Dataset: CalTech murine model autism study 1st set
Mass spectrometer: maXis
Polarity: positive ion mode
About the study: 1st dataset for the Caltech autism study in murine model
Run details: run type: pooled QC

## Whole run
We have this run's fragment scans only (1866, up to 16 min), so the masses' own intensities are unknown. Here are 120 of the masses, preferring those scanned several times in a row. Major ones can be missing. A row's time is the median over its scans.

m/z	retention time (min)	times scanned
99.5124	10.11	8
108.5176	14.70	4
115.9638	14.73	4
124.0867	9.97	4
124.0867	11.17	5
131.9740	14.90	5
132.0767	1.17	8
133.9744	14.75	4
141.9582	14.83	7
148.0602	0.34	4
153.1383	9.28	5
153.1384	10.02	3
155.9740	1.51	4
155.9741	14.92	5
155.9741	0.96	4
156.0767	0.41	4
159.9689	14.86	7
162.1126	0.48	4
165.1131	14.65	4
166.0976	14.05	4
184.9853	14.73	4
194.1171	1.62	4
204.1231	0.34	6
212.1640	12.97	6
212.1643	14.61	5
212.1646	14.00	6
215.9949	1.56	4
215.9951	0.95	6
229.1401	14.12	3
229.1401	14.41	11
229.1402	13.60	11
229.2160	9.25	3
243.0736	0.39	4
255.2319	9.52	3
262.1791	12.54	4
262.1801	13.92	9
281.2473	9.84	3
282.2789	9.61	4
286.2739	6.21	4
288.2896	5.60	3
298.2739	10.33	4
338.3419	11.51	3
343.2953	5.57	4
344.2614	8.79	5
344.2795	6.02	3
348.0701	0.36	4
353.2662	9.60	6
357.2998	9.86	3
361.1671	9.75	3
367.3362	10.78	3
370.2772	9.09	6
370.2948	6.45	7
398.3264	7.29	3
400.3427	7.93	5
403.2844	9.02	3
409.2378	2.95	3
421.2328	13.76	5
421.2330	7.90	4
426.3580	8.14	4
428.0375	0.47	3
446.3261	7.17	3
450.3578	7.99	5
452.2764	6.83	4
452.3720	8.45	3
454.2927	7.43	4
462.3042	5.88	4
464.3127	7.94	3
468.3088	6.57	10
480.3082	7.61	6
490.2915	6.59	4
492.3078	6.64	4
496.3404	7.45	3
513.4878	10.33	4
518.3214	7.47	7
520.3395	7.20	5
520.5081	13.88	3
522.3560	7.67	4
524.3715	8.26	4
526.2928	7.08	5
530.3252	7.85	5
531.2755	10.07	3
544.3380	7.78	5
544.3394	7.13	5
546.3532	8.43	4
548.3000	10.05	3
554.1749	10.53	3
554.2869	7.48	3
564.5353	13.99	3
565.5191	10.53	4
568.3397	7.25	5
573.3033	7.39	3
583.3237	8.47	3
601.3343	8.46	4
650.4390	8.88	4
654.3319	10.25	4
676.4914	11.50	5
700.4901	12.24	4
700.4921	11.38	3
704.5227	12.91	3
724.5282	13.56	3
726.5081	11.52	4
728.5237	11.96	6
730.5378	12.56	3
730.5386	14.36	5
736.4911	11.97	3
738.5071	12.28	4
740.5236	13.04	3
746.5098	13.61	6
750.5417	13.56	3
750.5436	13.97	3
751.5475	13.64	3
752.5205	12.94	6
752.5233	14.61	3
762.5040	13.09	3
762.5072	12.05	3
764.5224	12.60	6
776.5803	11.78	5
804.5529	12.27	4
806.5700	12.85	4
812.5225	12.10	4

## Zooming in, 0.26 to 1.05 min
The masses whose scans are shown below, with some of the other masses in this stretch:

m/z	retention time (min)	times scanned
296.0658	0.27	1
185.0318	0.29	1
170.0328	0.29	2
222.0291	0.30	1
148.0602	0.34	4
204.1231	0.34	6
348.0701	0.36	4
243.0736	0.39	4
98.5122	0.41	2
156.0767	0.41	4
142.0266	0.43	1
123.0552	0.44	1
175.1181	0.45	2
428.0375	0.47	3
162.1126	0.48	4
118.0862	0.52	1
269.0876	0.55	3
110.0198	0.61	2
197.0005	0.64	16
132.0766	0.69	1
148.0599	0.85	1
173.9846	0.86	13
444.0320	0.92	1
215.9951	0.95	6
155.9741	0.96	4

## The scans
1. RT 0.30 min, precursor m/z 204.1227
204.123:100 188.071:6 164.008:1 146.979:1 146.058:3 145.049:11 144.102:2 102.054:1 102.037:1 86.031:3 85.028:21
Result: Composition C9H18NO4+; not identified further. Class: Carboxylic acids and derivatives.
Peak assignments:
85.028 C4H5O2+
102.054 C4H8NO2+
144.102 C7H14NO2+ (loss of C2H4O2)
145.049 C6H9O4+ (loss of C3H9N)
204.123 C9H18NO4+ precursor

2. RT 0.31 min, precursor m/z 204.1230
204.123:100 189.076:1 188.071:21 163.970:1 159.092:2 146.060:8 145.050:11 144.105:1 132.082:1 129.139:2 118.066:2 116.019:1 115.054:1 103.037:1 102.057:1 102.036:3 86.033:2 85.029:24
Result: Composition C9H18NO4+; not identified further.
Peak assignments:
85.029 C4H5O2+
115.054 C9H7+
118.066 C8H8N+
132.082 C9H10N+
145.050 C6H9O4+ (loss of C3H9N)
204.123 C9H18NO4+ precursor

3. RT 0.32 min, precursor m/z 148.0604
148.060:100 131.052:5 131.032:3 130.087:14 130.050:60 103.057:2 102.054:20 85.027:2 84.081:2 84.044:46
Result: Putatively glutamic acid (C5H9NO4, [M+H]+): NC(CCC(=O)O)C(=O)O. Compound class: Organic acids and derivatives / Carboxylic acids and derivatives.
Peak assignments:
84.044 C4H6NO+ (loss of CH2O2 + H2O)
85.027 C4H5O2+ (loss of CH5NO2)
102.054 C4H8NO2+ (loss of CH2O2)
130.050 C5H8NO3+ (loss of H2O)
148.060 C5H10NO4+ precursor

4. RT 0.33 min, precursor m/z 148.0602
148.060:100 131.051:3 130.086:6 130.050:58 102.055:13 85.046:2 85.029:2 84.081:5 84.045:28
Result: C5H9NO4, seen as [M+H]+; assigned to glutamic acid, NC(CCC(=O)O)C(=O)O. Class: Carboxylic acids and derivatives.
Peak assignments:
84.045 C4H6NO+ (loss of CH2O2 + H2O)
102.055 C4H8NO2+ (loss of CH2O2)
130.050 C5H8NO3+ (loss of H2O)
148.060 C5H10NO4+ precursor
Structure candidates for C5H9NO4 [M+H]+, most likely first:
glutamic acid, NC(CCC(=O)O)C(=O)O 93%
none of these 7%

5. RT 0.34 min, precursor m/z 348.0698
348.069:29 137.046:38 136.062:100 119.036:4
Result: [M+H]+ of C10H14N5O7P, probably adenosine 5'-monophosphate, Nc1ncnc2c1ncn2C1OC(COP(=O)(O)O)C(O)C1O. Class: Purine nucleotides.
Peak assignments:
136.062 C5H6N5+ protonated adenine
137.046 C5H5N4O+
348.069 C10H15N5O7P+ precursor
Structure candidates for C10H14N5O7P [M+H]+, most likely first:
adenosine 5'-monophosphate, Nc1ncnc2c1ncn2C1OC(COP(=O)(O)O)C(O)C1O 80%
3'-AMP, Nc1ncnc2c1ncn2C1OC(CO)C(OP(=O)(O)O)C1O 3%
none of these 17%

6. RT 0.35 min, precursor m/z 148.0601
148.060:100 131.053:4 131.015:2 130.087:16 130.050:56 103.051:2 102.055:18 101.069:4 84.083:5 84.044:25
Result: [M+H]+ of C5H9NO4, probably glutamic acid, NC(CCC(=O)O)C(=O)O. This scan alone may not settle the call.
Peak assignments:
84.044 C4H6NO+ (loss of CH2O2 + H2O)
102.055 C4H8NO2+ (loss of CH2O2)
130.050 C5H8NO3+ (loss of H2O)
148.060 C5H10NO4+ precursor
Structure candidates for C5H9NO4 [M+H]+, most likely first:
glutamic acid, NC(CCC(=O)O)C(=O)O 88%
none of these 12%

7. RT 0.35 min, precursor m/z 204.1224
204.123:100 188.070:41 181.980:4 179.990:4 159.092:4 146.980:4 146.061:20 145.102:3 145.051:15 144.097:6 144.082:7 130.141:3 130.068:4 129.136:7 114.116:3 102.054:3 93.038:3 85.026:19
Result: Tentative composition C9H18NO4+.

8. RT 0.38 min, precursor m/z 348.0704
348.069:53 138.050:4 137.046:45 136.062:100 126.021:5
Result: adenosine 5'-monophosphate, Nc1ncnc2c1ncn2C1OC(COP(=O)(O)O)C(O)C1O or a close isomer (C10H14N5O7P, [M+H]+). Class: Purine nucleotides.
Peak assignments:
136.062 C5H6N5+
348.069 C10H15N5O7P+ precursor
Structure candidates for C10H14N5O7P [M+H]+, most likely first:
adenosine 5'-monophosphate, Nc1ncnc2c1ncn2C1OC(COP(=O)(O)O)C(O)C1O 46%
3'-AMP, Nc1ncnc2c1ncn2C1OC(CO)C(OP(=O)(O)O)C1O 11%
2'-Adenylic acid, Nc1ncnc2c1ncn2C1OC(CO)C(O)C1OP(=O)(O)O 10%
Nc1ncnc2c1ncn2C1(O)OCC(OCP(=O)(O)O)C1O 5%
7-(5-O-phosphono-ribofuranosyl)-7H-purin-2-amine, N=c1nc2ncn(C3OC(COP(=O)(O)O)C(O)C3O)c2c[nH]1 5%
none of these 23%

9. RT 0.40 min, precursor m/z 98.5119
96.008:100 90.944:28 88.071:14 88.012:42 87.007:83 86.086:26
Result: No confident match or formula.

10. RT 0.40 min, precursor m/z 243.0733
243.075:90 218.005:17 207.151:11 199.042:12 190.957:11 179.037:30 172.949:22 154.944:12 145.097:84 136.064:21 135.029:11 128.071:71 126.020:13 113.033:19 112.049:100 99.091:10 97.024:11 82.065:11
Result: Ion C6H16N2O6P+, likely [M+H]+ of C6H15N2O6P; structure open.

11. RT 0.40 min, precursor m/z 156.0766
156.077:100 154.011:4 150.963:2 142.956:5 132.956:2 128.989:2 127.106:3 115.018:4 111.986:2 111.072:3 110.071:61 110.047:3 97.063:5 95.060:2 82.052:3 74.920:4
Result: Tentatively histidine, NC(Cc1c[nH]cn1)C(=O)O (C6H9N3O2, [M+H]+). This scan alone may not settle the call.
Peak assignments:
110.071 C5H8N3+ (loss of CH2O2)
156.077 C6H10N3O2+ precursor
Structure candidates for C6H9N3O2 [M+H]+, most likely first:
histidine, NC(Cc1c[nH]cn1)C(=O)O 63%
none of these 37%

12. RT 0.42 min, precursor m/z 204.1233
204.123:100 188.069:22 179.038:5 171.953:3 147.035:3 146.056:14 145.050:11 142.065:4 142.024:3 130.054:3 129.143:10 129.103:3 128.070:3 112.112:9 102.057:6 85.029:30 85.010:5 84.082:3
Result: Composition C9H18NO4+; not identified further.
Peak assignments:
84.082 C5H10N+
85.029 C4H5O2+
112.112 C7H14N+ (loss of C2H4O4)
128.070 C6H10NO2+ (loss of C3H8O2)
145.050 C6H9O4+ (loss of C3H9N)
204.123 C9H18NO4+ precursor

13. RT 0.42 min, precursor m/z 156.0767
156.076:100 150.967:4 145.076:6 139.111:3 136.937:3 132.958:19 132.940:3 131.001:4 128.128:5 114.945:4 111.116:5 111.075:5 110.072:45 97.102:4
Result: Ion C6H10N3O2+, likely [M+H]+ of C6H9N3O2; structure open.
Peak assignments:
110.072 C5H8N3+ (loss of CH2O2)
156.076 C6H10N3O2+ precursor
Structure candidates for C6H9N3O2 [M+H]+, most likely first:
histidine, NC(Cc1c[nH]cn1)C(=O)O 29%
Cc1ncc(N)n1CC(=O)O (in silico) 5%
none of these 66%

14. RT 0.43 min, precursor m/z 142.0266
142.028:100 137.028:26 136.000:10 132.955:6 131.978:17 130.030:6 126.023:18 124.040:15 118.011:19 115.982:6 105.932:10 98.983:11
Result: Tentative composition C2H9NO4P+.

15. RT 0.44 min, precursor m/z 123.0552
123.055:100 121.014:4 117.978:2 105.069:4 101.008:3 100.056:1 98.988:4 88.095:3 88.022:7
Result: Ion C6H7N2O+, likely [M+H]+ of C6H6N2O; structure open.

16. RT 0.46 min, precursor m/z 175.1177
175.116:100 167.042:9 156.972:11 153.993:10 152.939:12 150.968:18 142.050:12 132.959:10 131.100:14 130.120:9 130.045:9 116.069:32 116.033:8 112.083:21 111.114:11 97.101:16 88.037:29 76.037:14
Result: Not annotated.

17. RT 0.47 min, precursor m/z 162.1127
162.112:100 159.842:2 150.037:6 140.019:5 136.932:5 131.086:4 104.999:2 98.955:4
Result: Tentative composition C7H16NO3+.

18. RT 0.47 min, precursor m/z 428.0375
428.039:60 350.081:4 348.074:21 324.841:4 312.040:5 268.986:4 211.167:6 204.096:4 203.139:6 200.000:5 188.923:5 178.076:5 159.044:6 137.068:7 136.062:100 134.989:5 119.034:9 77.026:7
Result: Adenosine 3',5'-diphosphate, Nc1ncnc2c1ncn2C1OC(COP(=O)(O)O)C(OP(=O)(O)O)C1O or a close isomer (C10H15N5O10P2, [M+H]+). Class: Purine nucleotides.
Peak assignments:
136.062 C5H6N5+
268.986 C9H7N2O4P2+
428.039 C10H16N5O10P2+ precursor

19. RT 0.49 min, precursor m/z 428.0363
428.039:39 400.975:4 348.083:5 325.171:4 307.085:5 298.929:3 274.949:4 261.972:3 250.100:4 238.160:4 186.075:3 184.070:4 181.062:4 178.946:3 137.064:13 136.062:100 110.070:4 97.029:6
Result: [M+H]+ of C10H15N5O10P2; a weak lead is Adenosine 5'-diphosphate, Nc1ncnc2c1ncn2C1OC(COP(=O)(O)OP(=O)(O)O)C(O)C1O or something close to it. Class: Purine nucleotides.
Peak assignments:
97.029 C5H5O2+
136.062 C5H6N5+
428.039 C10H16N5O10P2+ precursor
Structure candidates for C10H15N5O10P2 [M+H]+, most likely first:
Adenosine 5'-diphosphate, Nc1ncnc2c1ncn2C1OC(COP(=O)(O)OP(=O)(O)O)C(O)C1O 26%
Adenosine 3',5'-diphosphate, Nc1ncnc2c1ncn2C1OC(COP(=O)(O)O)C(OP(=O)(O)O)C1O 7%
adenosine-2'-5'-diphosphate, Nc1ncnc2c1ncn2C1OC(COP(=O)(O)O)C(O)C1OP(=O)(O)O 6%
Nc1ncnc2c1ncn2C1OC(CO)C(OP(=O)(O)OP(=O)(O)O)C1O 4%
Nc1ncnc2c1ncn2C1OC(CO)C(O)C1OP(=O)(O)OP(=O)(O)O 4%
none of these 53%

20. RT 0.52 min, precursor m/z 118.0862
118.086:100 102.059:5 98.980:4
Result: Tentative composition C5H12NO2+. This scan alone may not settle the call.

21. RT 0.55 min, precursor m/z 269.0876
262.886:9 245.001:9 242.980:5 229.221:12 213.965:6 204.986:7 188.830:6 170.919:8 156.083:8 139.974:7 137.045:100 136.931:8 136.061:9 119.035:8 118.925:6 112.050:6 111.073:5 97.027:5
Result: Ion C10H13N4O5+, likely [M+H]+ of C10H12N4O5; structure open.
Peak assignments:
112.050 C4H6N3O+
136.061 C4H10NO4+
Structure candidates for C10H12N4O5 [M+H]+, most likely first:
Allopurinol riboside, OCC1OC(n2ncc3c(O)ncnc32)C(O)C1O 29%
O=C1N=CN=C2C1C=NN2C1OC(CO)C(O)C1O 5%
Inosine, O=c1nc[nH]c2c1ncn2C1OC(CO)C(O)C1O 3%
none of these 63%

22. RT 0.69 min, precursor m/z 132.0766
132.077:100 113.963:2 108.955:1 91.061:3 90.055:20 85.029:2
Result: Ion C4H10N3O2+, likely [M+H]+ of C4H9N3O2; structure open. Class: Carboxylic acids and derivatives.
Peak assignments:
90.055 C3H8NO2+ (loss of CH2N2)
132.077 C4H10N3O2+ precursor
Structure candidates for C4H9N3O2 [M+H]+, most likely first:
Creatine, CN(CC(=O)O)C(=N)N 41%
2-carbamimidamidopropanoic acid, CC(NC(=N)N)C(=O)O 6%
none of these 53%

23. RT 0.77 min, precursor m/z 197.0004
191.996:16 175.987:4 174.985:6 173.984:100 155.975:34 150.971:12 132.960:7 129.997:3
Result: Reads as inorganic or metal-containing ion.

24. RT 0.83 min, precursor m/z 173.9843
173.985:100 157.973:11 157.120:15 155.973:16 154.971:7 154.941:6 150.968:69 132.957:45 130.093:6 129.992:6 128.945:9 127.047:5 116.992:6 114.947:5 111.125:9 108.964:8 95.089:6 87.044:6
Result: Tentative composition C5H4NO4S+. This scan alone may not settle the call. Some main peaks are unassigned, so the spectrum may be mixed.

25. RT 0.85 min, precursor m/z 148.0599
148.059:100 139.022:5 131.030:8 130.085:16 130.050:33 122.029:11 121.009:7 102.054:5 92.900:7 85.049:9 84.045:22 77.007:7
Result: Tentative composition C5H10NO4+. The call may need more than this one scan.

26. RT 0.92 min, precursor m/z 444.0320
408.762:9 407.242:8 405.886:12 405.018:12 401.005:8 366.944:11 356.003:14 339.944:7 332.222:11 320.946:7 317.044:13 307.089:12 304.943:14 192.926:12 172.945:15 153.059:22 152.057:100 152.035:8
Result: Ion C10H16N5O11P2+, likely [M+H]+ of C10H15N5O11P2; structure open.
Peak assignments:
152.035 C7H6NO3+
152.057 C5H6N5O+
307.089 C9H15N4O8+
405.018 C8H15N4O11P2+ (loss of C2HN)

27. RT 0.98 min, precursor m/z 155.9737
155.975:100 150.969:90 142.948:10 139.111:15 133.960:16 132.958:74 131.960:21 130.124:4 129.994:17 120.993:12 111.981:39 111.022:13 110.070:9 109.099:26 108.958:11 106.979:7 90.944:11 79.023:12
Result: Reads as inorganic or metal-containing ion.

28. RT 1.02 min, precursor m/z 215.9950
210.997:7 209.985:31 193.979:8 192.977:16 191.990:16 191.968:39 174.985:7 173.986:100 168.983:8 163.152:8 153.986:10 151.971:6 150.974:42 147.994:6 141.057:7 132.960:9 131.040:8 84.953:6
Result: Reads as inorganic or metal-containing ion. This scan alone may not settle the call.

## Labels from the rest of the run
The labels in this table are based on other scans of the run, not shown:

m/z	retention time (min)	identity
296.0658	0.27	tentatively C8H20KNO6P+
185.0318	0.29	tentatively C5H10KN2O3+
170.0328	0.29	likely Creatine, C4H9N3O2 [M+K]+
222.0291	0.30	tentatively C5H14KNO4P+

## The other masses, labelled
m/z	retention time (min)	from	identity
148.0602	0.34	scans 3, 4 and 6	putatively glutamic acid, C5H9NO4 [M+H]+
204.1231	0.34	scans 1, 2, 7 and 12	C9H18NO4+
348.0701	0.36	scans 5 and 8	likely adenosine 5'-monophosphate, C10H14N5O7P [M+H]+
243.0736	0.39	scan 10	probably C6H15N2O6P [M+H]+
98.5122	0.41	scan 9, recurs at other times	unassigned (perhaps background, or a peak's tail)
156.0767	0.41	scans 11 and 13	tentatively histidine, C6H9N3O2 [M+H]+
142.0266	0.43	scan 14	tentatively C2H9NO4P+
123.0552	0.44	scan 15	probably C6H6N2O [M+H]+
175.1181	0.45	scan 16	unassigned
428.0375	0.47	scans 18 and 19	Adenosine 3',5'-diphosphate or an isomer, C10H15N5O10P2 [M+H]+
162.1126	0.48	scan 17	tentatively C7H16NO3+
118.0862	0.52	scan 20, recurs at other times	tentatively C5H12NO2+ (perhaps background, or a peak's tail)
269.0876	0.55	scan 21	probably C10H12N4O5 [M+H]+
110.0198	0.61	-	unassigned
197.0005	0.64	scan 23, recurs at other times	probably an inorganic or metal-containing ion (perhaps background, or a peak's tail)
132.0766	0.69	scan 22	probably C4H9N3O2 [M+H]+
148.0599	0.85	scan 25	tentatively C5H10NO4+
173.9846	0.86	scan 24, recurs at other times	tentatively C5H4NO4S+ (the spectrum may be mixed) (perhaps background, or a peak's tail)
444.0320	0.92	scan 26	probably C10H15N5O11P2 [M+H]+
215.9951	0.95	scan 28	probably an inorganic or metal-containing ion
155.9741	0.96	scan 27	probably an inorganic or metal-containing ion